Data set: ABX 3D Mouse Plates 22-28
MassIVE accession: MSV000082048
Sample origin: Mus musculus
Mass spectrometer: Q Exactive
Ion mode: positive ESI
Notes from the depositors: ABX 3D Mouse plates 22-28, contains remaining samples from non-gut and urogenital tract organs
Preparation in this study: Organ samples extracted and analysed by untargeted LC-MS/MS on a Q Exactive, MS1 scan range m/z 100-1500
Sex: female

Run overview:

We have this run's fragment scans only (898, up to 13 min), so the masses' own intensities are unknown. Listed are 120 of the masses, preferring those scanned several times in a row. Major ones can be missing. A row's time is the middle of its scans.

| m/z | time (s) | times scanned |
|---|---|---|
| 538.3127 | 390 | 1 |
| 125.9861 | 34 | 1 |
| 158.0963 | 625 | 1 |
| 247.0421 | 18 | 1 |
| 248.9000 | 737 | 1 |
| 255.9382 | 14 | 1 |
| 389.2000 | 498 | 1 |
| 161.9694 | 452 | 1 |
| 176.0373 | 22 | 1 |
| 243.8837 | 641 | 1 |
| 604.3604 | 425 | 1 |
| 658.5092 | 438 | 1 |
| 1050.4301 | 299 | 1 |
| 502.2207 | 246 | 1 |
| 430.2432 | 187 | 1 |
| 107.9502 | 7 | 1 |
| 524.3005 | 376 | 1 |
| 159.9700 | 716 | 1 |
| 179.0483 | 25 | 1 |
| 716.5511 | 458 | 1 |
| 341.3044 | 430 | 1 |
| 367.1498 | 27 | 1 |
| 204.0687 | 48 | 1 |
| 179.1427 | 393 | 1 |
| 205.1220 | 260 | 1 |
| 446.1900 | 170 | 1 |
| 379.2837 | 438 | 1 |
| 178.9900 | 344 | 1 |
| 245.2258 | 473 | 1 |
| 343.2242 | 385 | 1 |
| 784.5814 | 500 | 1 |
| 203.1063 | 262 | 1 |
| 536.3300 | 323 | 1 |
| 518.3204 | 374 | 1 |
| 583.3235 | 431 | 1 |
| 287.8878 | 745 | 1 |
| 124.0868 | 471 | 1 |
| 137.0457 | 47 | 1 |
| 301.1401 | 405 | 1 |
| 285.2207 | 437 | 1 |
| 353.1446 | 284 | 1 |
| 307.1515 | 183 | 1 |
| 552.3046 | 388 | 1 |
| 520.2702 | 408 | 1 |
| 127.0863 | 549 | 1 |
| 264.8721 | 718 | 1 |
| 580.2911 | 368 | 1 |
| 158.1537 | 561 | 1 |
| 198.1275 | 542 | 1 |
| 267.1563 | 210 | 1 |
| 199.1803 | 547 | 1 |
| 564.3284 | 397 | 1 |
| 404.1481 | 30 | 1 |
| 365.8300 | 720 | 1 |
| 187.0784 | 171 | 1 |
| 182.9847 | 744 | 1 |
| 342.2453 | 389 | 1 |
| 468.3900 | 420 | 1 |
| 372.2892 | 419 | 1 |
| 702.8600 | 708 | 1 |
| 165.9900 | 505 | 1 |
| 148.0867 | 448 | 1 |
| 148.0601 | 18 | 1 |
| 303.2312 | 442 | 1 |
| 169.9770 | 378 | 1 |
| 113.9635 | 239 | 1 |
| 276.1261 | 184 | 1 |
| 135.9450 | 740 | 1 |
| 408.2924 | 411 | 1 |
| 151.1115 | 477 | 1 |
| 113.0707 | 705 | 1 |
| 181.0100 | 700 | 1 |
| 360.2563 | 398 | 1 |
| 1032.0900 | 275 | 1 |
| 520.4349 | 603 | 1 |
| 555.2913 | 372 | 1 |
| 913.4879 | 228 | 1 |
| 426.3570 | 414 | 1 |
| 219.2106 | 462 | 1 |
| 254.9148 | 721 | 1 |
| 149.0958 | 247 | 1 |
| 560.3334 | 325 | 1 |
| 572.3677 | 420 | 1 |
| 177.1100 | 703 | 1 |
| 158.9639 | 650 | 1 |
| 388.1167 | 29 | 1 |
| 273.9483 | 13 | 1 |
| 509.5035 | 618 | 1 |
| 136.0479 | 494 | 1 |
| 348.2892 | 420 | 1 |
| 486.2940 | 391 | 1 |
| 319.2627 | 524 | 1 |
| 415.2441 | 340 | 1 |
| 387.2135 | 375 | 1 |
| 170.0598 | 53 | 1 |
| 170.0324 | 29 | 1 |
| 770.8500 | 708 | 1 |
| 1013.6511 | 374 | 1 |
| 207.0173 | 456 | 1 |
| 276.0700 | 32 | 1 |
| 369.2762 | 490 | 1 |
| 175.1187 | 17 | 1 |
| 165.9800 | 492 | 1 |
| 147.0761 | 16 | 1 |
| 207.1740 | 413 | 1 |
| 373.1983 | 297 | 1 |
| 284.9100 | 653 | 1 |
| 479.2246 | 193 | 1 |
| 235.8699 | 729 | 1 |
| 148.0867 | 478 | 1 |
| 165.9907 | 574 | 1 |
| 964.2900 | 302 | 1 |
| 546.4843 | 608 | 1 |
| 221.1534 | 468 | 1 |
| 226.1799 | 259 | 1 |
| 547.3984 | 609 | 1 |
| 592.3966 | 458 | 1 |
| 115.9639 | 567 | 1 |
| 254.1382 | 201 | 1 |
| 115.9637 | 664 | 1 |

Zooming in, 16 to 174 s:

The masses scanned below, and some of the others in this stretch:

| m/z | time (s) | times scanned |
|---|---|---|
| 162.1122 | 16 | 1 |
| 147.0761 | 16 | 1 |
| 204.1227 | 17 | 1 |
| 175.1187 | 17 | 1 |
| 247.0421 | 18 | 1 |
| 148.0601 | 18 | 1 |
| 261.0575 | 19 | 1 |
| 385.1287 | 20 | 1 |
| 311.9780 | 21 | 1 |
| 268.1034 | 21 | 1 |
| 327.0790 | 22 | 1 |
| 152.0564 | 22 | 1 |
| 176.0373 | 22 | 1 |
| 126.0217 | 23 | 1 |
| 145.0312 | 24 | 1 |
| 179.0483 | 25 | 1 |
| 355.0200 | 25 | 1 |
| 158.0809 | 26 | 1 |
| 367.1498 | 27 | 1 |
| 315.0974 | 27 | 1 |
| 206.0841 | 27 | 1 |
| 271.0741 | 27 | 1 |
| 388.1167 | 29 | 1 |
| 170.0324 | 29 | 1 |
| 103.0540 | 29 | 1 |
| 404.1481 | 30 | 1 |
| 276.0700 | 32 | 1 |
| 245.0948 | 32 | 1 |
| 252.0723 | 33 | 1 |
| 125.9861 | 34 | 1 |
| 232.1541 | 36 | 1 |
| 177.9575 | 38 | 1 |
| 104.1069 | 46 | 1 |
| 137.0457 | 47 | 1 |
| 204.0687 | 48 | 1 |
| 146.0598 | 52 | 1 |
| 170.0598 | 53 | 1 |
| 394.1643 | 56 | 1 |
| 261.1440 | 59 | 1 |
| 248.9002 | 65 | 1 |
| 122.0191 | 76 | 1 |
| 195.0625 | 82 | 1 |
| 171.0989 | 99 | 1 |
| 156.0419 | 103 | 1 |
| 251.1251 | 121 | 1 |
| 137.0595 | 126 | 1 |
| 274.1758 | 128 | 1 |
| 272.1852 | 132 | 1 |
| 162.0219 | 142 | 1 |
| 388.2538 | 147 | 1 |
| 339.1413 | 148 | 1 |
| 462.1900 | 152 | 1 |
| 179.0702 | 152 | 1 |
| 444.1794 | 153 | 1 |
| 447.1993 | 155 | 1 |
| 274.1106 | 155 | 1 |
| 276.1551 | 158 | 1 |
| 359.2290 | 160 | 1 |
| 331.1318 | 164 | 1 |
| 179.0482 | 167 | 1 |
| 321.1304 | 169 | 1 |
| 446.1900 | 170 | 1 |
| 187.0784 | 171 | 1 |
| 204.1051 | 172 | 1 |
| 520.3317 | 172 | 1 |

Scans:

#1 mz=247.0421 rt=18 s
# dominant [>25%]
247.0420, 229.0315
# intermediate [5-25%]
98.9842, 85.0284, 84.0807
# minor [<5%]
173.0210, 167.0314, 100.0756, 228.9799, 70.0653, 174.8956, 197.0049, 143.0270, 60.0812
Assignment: Precursor loses H2O to 229.0315. By mass alone: 85.0284 C4H5O2+. Possible markers: 85.0284 (the acylcarnitine marker).

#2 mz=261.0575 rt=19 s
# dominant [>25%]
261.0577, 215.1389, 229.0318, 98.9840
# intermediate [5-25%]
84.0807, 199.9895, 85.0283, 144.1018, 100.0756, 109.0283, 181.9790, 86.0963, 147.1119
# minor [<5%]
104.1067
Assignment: Precursor loses CH4O to 229.0318. By mass alone: 109.0283 C6H5O2+, 85.0283 C4H5O2+.

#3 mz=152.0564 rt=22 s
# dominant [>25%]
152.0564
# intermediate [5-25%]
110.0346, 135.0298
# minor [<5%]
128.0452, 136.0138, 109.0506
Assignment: The ion is C5H6N5O+. (p = 1.00).
Peak formulas, by exact mass: 152.0564 C5H6N5O+ precursor | 135.0298 C5H3N4O+ | 110.0346 C4H4N3O+ | 109.0506 C4H5N4+

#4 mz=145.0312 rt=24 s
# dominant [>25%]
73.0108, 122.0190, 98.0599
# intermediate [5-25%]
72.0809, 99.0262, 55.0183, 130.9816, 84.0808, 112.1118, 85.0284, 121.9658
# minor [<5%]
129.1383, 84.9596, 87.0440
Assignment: Tentative composition C6H9O2S+. This spectrum alone may not be enough to confirm it. (p = 0.82).
Peak formulas, by exact mass: 99.0262 C5H7S+ | 87.0440 C4H7O2+ | 85.0284 C4H5O2+ | 73.0108 C3H5S+ | 55.0183 C3H3O+

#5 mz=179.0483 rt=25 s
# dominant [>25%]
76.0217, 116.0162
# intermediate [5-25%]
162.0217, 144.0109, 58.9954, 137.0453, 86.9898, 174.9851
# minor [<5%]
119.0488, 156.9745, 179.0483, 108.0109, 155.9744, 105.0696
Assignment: C5H10N2O3S, [M+H]+: Cys-gly or an isomer (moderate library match). NC(CS)C(O)=NCC(=O)O.
Peak formulas, by exact mass: 179.0483 C5H11N2O3S+ precursor | 162.0217 C5H8NO3S+ | 144.0109 C5H6NO2S+ | 116.0162 C4H6NOS+ | 86.9898 C3H3OS+ | 76.0217 C2H6NS+ | 58.9954 C2H3S+

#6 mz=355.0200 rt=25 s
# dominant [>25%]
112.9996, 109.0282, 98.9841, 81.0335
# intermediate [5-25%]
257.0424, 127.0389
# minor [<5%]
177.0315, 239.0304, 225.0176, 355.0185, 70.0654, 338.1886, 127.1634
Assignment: C7H17O12P2+; most likely C7H16O12P2 as [M+H]+. No structure assigned. (p = 0.99).
Peak formulas, by exact mass: 355.0185 C7H17O12P2+ precursor | 257.0424 C7H14O8P+ | 127.0389 C6H7O3+ | 112.9996 CH6O4P+ | 109.0282 C6H5O2+ | 98.9841 H4O4P+ | 81.0335 C5H5O+
Ranked candidates for C7H16O12P2 [M+H]+: COP(=O)(O)OC1C(O)C(O)C(O)C(O)C1OP(=O)(O)O (in silico) 0.11 | COP(=O)(O)OC1C(O)C(O)C(OP(=O)(O)O)C(O)C1O (in silico) 0.05 | COP(=O)(O)OC1C(O)C(O)C(O)C(OP(=O)(O)O)C1O (in silico) 0.05 | something else 0.79

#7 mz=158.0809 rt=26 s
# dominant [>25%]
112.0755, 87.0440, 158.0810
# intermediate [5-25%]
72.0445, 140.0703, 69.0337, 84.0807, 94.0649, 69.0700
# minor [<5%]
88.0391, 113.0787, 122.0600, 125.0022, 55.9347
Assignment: The ion is C7H12NO3+. (p = 0.94).
Peak formulas, by exact mass: 158.0810 C7H12NO3+ precursor | 140.0703 C7H10NO2+ | 112.0755 C6H10NO+ | 94.0649 C6H8N+ | 88.0391 C3H6NO2+ | 87.0440 C4H7O2+ | 84.0807 C5H10N+ | 72.0445 C3H6NO+ | 69.0700 C5H9+ | 69.0337 C4H5O+

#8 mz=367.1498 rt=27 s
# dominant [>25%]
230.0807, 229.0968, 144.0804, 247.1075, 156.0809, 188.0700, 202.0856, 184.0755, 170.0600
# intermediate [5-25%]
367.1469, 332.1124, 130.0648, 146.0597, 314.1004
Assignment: Formula C17H22N2O7, ion [M+H]+. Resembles 1-beta-D-Glucopyranosyl-L-tryptophan (OC(=O)C(N)Cc1cn(C2OC(CO)C(O)C(O)C2O)c2ccccc12) but not peak for peak; possibly an isomer.
Peak formulas, by exact mass: 367.1469 C17H23N2O7+ precursor | 332.1124 C17H18NO6+ | 230.0807 C13H12NO3+ | 229.0968 C13H13N2O2+ | 202.0856 C12H12NO2+ | 188.0700 C11H10NO2+ | 184.0755 C12H10NO+ | 170.0600 C11H8NO+ | 156.0809 C11H10N+ | 146.0597 C9H8NO+ | 144.0804 C10H10N+ | 130.0648 C9H8N+

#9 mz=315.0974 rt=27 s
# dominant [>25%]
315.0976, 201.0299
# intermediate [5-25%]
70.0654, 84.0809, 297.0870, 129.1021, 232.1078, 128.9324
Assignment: Ion C16H15N2O5+; neutral C16H14N2O5, RDBE 11; structure open.
Peak formulas, by exact mass: 315.0976 C16H15N2O5+ precursor | 297.0870 C16H13N2O4+ | 70.0654 C4H8N+

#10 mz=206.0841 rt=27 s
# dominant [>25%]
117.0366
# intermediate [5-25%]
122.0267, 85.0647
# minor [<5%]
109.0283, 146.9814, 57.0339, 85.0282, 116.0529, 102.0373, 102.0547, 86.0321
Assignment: C8H16NO3S+; most likely C8H15NO3S as [M+H]+. No structure assigned. (p = 0.90). Likely class: Carboxylic acids and derivatives.
Peak formulas, by exact mass: 122.0267 C3H8NO2S+ | 117.0366 C5H9OS+ | 109.0283 C6H5O2+ | 85.0647 C5H9O+
Ranked candidates for C8H15NO3S [M+H]+: CCC(=O)CCSCC(N)C(=O)O (in silico) 0.20 | something else 0.80

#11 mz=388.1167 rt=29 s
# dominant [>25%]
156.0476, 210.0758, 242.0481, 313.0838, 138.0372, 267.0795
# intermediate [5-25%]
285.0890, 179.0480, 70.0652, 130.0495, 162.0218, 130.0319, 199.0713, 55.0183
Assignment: C15H22N3O7S+; most likely C15H21N3O7S as [M+H]+. No structure assigned. (p = 0.91).
Peak formulas, by exact mass: 313.0838 C13H17N2O5S+ | 285.0890 C12H17N2O4S+ | 267.0795 C12H15N2O3S+ | 242.0481 C10H12NO4S+ | 210.0758 C10H12NO4+ | 199.0713 C8H11N2O4+ | 162.0218 C5H8NO3S+ | 156.0476 C7H10NOS+ | 138.0372 C7H8NS+ | 130.0495 C5H8NO3+ | 130.0319 C5H8NOS+ | 70.0652 C4H8N+ | 55.0183 C3H3O+

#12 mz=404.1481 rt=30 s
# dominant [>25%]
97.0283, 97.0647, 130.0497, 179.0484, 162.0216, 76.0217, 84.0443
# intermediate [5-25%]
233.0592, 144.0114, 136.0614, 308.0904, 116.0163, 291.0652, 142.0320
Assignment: C16H26N3O7S+; most likely C16H25N3O7S as [M+H]+. No structure assigned. (p = 0.92).
Peak formulas, by exact mass: 308.0904 C10H18N3O6S+ | 291.0652 C10H15N2O6S+ | 233.0592 C8H13N2O4S+ | 162.0216 C5H8NO3S+ | 144.0114 C5H6NO2S+ | 142.0320 C6H8NOS+ | 130.0497 C5H8NO3+ | 116.0163 C4H6NOS+ | 97.0647 C6H9O+ | 97.0283 C5H5O2+ | 84.0443 C4H6NO+ | 76.0217 C2H6NS+
Ranked candidates for C16H25N3O7S [M+H]+: CCCC=CC(=O)NC(CCC(=O)NC(CS)C(=O)NCC(=O)O)C(=O)O (in silico) 0.17 | something else 0.83

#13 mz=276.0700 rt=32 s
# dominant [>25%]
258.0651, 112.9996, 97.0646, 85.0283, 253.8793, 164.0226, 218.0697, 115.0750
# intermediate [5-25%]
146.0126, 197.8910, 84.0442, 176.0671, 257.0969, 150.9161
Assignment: By mass alone: 115.0750 C6H11O2+, 97.0646 C6H9O+, 85.0283 C4H5O2+, 84.0442 C4H6NO+. Possible markers: 84.0442 (glutamate or glutamine fragment).

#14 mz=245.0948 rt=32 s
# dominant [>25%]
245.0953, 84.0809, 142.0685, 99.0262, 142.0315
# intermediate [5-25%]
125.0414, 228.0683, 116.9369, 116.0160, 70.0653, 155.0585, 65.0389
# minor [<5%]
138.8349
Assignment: C10H17N2O3S+; most likely C10H16N2O3S as [M+H]+. No structure assigned. (p = 0.86).
Peak formulas, by exact mass: 245.0953 C10H17N2O3S+ precursor | 228.0683 C10H14NO3S+ | 155.0585 C7H9NO3+• | 142.0685 C7H12NS+ | 142.0315 C6H8NOS+ | 125.0414 C7H9S+ | 116.0160 C4H6NOS+ | 99.0262 C5H7S+ | 84.0809 C5H10N+ | 70.0653 C4H8N+ | 65.0389 C5H5+

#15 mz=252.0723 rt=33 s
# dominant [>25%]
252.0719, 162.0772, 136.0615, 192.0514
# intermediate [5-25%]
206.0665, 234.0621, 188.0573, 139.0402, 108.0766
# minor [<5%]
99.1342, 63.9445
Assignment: The ion is C9H10N5O4+. (p = 1.00). Likely class: Carboxylic acids and derivatives.
Peak formulas, by exact mass: 252.0719 C9H10N5O4+ precursor | 234.0621 C9H8N5O3+ | 206.0665 C8H8N5O2+ | 192.0514 C7H6N5O2+ | 188.0573 C8H6N5O+ | 162.0772 C7H8N5+ | 136.0615 C5H6N5+

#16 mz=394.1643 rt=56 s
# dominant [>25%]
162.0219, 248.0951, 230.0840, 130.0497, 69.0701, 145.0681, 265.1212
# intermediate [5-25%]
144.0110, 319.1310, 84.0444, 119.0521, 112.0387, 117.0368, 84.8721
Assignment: C15H28N3O7S+; most likely C15H27N3O7S as [M+H]+. No structure assigned. (p = 0.98). Likely class: Carboxylic acids and derivatives.
Peak formulas, by exact mass: 319.1310 C13H23N2O5S+ | 265.1212 C10H21N2O4S+ | 248.0951 C10H18NO4S+ | 230.0840 C10H16NO3S+ | 162.0219 C5H8NO3S+ | 145.0681 C7H13OS+ | 144.0110 C5H6NO2S+ | 130.0497 C5H8NO3+ | 119.0521 C5H11OS+ | 117.0368 C5H9OS+ | 112.0387 C5H6NO2+ | 84.0444 C4H6NO+ | 69.0701 C5H9+
Ranked candidates for C15H27N3O7S [M+H]+: NC(CCC(=O)NC(CSCCCCCO)C(=O)NCC(=O)O)C(=O)O 0.28 | CCCC(O)CSCC(NC(=O)CCC(N)C(=O)O)C(=O)NCC(=O)O 0.06 | CC(C)(CCO)SCC(NC(=O)CCC(N)C(=O)O)C(=O)NCC(=O)O 0.04 | something else 0.62

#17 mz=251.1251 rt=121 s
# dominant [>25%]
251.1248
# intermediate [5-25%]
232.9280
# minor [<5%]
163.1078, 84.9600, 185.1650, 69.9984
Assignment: Tentative composition C12H20NaO4+.

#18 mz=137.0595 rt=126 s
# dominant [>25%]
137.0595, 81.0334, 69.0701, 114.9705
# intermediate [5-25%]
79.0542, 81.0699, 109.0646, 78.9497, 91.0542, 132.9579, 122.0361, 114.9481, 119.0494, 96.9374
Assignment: The ion is C8H9O2+. (p = 1.00).
Peak formulas, by exact mass: 137.0595 C8H9O2+ precursor | 122.0361 C7H6O2+• | 119.0494 C8H7O+ | 109.0646 C7H9O+ | 91.0542 C7H7+ | 81.0699 C6H9+ | 81.0334 C5H5O+ | 79.0542 C6H7+
Ranked candidates: alpha-Methyl-2-furanacrolein, CC(C=O)=Cc1ccco1 as [M+H]+ 0.12 | Furfuryl propionate, CCC(=O)OCc1ccco1 as [M+H-H2O]+ 0.04 | 3-(3-Furanyl)-2-methyl-2-propenal, CC(C=O)=Cc1ccoc1 as [M+H]+ 0.03 | something else 0.81

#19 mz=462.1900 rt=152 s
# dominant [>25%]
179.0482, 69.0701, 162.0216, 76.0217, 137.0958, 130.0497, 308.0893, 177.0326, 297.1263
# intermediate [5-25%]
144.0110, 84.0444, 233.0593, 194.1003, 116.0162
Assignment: C19H32N3O8S+; most likely C19H31N3O8S as [M+H]+. No structure assigned. (p = 0.93). Likely class: Carboxylic acids and derivatives.
Peak formulas, by exact mass: 297.1263 C14H21N2O3S+ | 194.1003 C11H16NS+ | 162.0216 C5H8NO3S+ | 144.0110 C5H6NO2S+ | 137.0958 C9H13O+ | 130.0497 C5H8NO3+ | 116.0162 C4H6NOS+ | 84.0444 C4H6NO+ | 76.0217 C2H6NS+ | 69.0701 C5H9+

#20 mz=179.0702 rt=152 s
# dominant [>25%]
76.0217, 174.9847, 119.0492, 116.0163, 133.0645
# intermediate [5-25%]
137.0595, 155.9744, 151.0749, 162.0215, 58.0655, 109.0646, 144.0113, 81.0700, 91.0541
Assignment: Precursor loses CO to 151.0749, C2H2O to 137.0595, CH2O2 to 133.0645, C2H4O2 to 119.0492. By mass alone: 109.0646 C7H9O+, 91.0541 C7H7+, 81.0700 C6H9+, 58.0655 C3H8N+.

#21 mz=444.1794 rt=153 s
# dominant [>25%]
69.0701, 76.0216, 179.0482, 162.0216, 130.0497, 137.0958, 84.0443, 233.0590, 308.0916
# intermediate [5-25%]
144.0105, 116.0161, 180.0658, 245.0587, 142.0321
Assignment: Elutes with scan 19, and together they fit one molecule, C19H31N3O8S, as [M+H]+ there and [M+H-H2O]+ here. That would make the ion C19H30N3O7S+.
Peak formulas, by exact mass: 308.0916 C10H18N3O6S+ | 245.0587 C9H13N2O4S+ | 162.0216 C5H8NO3S+ | 144.0105 C5H6NO2S+ | 142.0321 C6H8NOS+ | 137.0958 C9H13O+ | 130.0497 C5H8NO3+ | 116.0161 C4H6NOS+ | 84.0443 C4H6NO+ | 76.0216 C2H6NS+

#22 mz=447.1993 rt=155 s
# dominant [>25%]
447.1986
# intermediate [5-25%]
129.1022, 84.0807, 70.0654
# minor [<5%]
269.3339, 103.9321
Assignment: By mass alone: 129.1022 C6H13N2O+, 84.0807 C5H10N+, 70.0654 C4H8N+. Possible markers: 84.0807 (lysine or pipecolate immonium), 70.0654 (proline immonium).

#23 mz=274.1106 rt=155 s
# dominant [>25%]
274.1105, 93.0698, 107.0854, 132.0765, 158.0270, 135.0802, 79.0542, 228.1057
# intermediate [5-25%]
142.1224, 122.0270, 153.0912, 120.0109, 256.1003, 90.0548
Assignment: Precursor loses H2O to 256.1003, CH2O2 to 228.1057. By mass alone: 153.0912 C9H13O2+, 142.1224 C8H16NO+, 135.0802 C9H11O+, 107.0854 C8H11+, 93.0698 C7H9+, 90.0548 C3H8NO2+, 79.0542 C6H7+.

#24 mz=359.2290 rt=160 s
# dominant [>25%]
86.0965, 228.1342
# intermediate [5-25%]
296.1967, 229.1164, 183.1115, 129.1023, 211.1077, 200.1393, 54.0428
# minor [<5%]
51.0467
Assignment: [M+H]+ of C16H30N4O5; a weak lead is Leu-Asn-Ile, CCC(C)C(NC(=O)C(CC(N)=O)NC(=O)C(N)CC(C)C)C(=O)O or something close to it. (p = 0.51).
Peak formulas, by exact mass: 296.1967 C15H26N3O3+ | 228.1342 C10H18N3O3+ | 211.1077 C10H15N2O3+ | 200.1393 C9H18N3O2+ | 129.1023 C6H13N2O+ | 86.0965 C5H12N+
Ranked candidates for C16H30N4O5 [M+H]+: Leu-Asn-Ile, CCC(C)C(NC(=O)C(CC(N)=O)NC(=O)C(N)CC(C)C)C(=O)O 0.17 | Ile-Asn-Ile, CCC(C)C(N)C(=O)NC(CC(N)=O)C(=O)NC(C(=O)O)C(C)CC 0.12 | Ile-Asn-Leu, CCC(C)C(N)C(=O)NC(CC(N)=O)C(=O)NC(CC(C)C)C(=O)O 0.07 | Leu-Asn-Leu, CC(C)CC(N)C(=O)NC(CC(N)=O)C(=O)NC(CC(C)C)C(=O)O 0.06 | something else 0.58

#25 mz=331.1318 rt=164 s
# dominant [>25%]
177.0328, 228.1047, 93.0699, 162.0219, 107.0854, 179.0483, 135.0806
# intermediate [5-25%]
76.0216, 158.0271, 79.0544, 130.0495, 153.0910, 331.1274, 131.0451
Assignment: Tentative composition C14H23N2O5S+. (p = 0.67).
Peak formulas, by exact mass: 228.1047 C11H18NO2S+ | 162.0219 C5H8NO3S+ | 158.0271 C6H8NO2S+ | 153.0910 C9H13O2+ | 135.0806 C9H11O+ | 131.0451 C4H7N2O3+ | 130.0495 C5H8NO3+ | 107.0854 C8H11+ | 93.0699 C7H9+ | 79.0544 C6H7+ | 76.0216 C2H6NS+

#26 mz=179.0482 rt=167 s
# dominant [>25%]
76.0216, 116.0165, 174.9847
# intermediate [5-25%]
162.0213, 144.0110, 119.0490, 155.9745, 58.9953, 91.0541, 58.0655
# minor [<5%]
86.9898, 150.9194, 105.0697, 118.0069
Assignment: [M+H]+ of C5H10N2O3S. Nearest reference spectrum Cys-gly, OC(=NCC(=O)O)C(N)CS; the fit is partial, so an isomer is as likely.
Peak formulas, by exact mass: 162.0213 C5H8NO3S+ | 144.0110 C5H6NO2S+ | 116.0165 C4H6NOS+ | 86.9898 C3H3OS+ | 76.0216 C2H6NS+ | 58.9953 C2H3S+

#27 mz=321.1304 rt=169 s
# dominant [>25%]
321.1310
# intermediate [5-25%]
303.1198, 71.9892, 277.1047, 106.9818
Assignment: C15H22NaO6+; most likely C15H22O6 as [M+Na]+. No structure assigned. (p = 0.73).
Peak formulas, by exact mass: 321.1310 C15H22NaO6+ precursor | 303.1198 C15H20NaO5+ | 277.1047 C13H18NaO5+

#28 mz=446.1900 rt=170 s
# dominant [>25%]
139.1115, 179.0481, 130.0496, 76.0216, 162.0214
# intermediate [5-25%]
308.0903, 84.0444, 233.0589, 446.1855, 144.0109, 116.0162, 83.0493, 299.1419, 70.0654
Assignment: C18H34NNaO8P+; most likely C18H34NO8P as [M+Na]+. No structure assigned. This ion alone may not settle the call. (p = 0.73).
Peak formulas, by exact mass: 179.0481 C13H7O+ | 139.1115 C9H15O+ | 130.0496 C5H8NO3+ | 84.0444 C4H6NO+ | 83.0493 C5H7O+ | 70.0654 C4H8N+

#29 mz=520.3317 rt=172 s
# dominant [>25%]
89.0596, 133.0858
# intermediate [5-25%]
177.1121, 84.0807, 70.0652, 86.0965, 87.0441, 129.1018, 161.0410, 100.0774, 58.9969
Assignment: C22H46O12, seen as [M+NH4]+; assigned to undecaethylene glycol, OCCOCCOCCOCCOCCOCCOCCOCCOCCOCCOCCO. (p = 0.93).
Peak formulas, by exact mass: 177.1121 C8H17O4+ (*CCOCCOCCOCCO) | 133.0858 C6H13O3+ (*CCOCCOCCO) | 89.0596 C4H9O2+ (*CCOCCO) | 87.0441 C4H7O2+
Ranked candidates for C22H46O12 [M+NH4]+: undecaethylene glycol, OCCOCCOCCOCCOCCOCCOCCOCCOCCOCCOCCO 0.93 | something else 0.07

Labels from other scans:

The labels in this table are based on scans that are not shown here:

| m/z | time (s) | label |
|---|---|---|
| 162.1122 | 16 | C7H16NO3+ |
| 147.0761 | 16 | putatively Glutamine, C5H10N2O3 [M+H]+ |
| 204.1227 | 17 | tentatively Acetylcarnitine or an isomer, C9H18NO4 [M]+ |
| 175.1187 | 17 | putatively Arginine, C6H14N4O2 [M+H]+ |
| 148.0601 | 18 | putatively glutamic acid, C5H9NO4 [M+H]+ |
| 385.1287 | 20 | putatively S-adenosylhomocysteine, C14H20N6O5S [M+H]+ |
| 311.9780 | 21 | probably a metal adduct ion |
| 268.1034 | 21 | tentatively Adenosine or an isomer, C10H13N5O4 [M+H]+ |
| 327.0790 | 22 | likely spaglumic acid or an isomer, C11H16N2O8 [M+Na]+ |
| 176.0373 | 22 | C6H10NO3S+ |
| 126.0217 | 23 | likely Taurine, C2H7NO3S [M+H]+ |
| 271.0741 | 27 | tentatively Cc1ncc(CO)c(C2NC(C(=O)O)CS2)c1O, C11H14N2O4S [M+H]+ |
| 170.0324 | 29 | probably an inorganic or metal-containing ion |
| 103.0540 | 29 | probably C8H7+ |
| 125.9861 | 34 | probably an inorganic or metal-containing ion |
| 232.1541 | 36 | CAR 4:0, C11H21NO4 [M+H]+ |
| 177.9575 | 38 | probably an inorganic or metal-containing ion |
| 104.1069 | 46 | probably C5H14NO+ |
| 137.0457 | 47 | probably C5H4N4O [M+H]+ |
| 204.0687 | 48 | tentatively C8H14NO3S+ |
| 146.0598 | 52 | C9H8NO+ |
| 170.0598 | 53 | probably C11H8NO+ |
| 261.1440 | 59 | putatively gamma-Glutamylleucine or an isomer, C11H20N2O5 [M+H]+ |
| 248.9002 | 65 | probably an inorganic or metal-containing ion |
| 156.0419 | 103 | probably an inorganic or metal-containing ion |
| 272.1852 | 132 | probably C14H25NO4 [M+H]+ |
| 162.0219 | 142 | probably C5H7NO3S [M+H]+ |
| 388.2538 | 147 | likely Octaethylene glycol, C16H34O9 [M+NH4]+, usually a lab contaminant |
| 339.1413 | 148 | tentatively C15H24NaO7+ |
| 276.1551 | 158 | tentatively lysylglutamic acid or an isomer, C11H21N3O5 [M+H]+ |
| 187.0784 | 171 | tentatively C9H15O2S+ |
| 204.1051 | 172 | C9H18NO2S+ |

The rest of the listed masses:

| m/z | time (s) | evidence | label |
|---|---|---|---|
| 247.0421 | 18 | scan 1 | unknown |
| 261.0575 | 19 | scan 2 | unknown |
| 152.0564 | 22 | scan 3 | C5H6N5O+ |
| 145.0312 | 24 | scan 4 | tentatively C6H9O2S+ |
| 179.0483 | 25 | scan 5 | tentatively Cys-gly or an isomer, C5H10N2O3S [M+H]+ |
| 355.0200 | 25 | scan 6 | probably C7H16O12P2 [M+H]+ |
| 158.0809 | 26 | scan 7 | C7H12NO3+ |
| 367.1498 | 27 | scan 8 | tentatively 1-beta-D-Glucopyranosyl-L-tryptophan or an isomer, C17H22N2O7 [M+H]+ |
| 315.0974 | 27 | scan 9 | C16H15N2O5+ |
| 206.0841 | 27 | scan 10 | probably C8H15NO3S [M+H]+ |
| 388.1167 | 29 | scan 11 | probably C15H21N3O7S [M+H]+ |
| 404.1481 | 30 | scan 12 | probably C16H25N3O7S [M+H]+ |
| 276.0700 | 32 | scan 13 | unknown |
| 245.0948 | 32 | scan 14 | probably C10H16N2O3S [M+H]+ |
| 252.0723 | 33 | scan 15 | C9H10N5O4+ |
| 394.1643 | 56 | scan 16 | probably C15H27N3O7S [M+H]+ |
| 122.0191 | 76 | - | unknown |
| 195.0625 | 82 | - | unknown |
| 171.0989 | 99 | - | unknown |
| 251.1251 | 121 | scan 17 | tentatively C12H20NaO4+ |
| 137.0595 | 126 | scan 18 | C8H9O2+ |
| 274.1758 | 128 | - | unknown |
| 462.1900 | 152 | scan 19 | probably C19H31N3O8S [M+H]+ |
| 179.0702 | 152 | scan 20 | unknown |
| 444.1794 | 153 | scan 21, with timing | probably [M+H-H2O]+ of the molecule that gives 462.1900 (C19H31N3O8S) |
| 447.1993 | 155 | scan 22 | unknown |
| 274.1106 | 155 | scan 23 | unknown |
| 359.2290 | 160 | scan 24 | tentatively Leu-Asn-Ile or an isomer, C16H30N4O5 [M+H]+ |
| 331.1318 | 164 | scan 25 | tentatively C14H23N2O5S+ |
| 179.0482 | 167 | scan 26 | tentatively Cys-gly or an isomer, C5H10N2O3S [M+H]+ |
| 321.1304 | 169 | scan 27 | probably C15H22O6 [M+Na]+ |
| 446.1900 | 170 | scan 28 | probably C18H34NO8P [M+Na]+ |
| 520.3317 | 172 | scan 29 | undecaethylene glycol, C22H46O12 [M+NH4]+, usually a lab contaminant |

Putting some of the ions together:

- At 152 s, 2 masses probably come from one molecule, C19H31N3O8S: 462.1900 [M+H]+ and 444.1794 [M+H-H2O]+.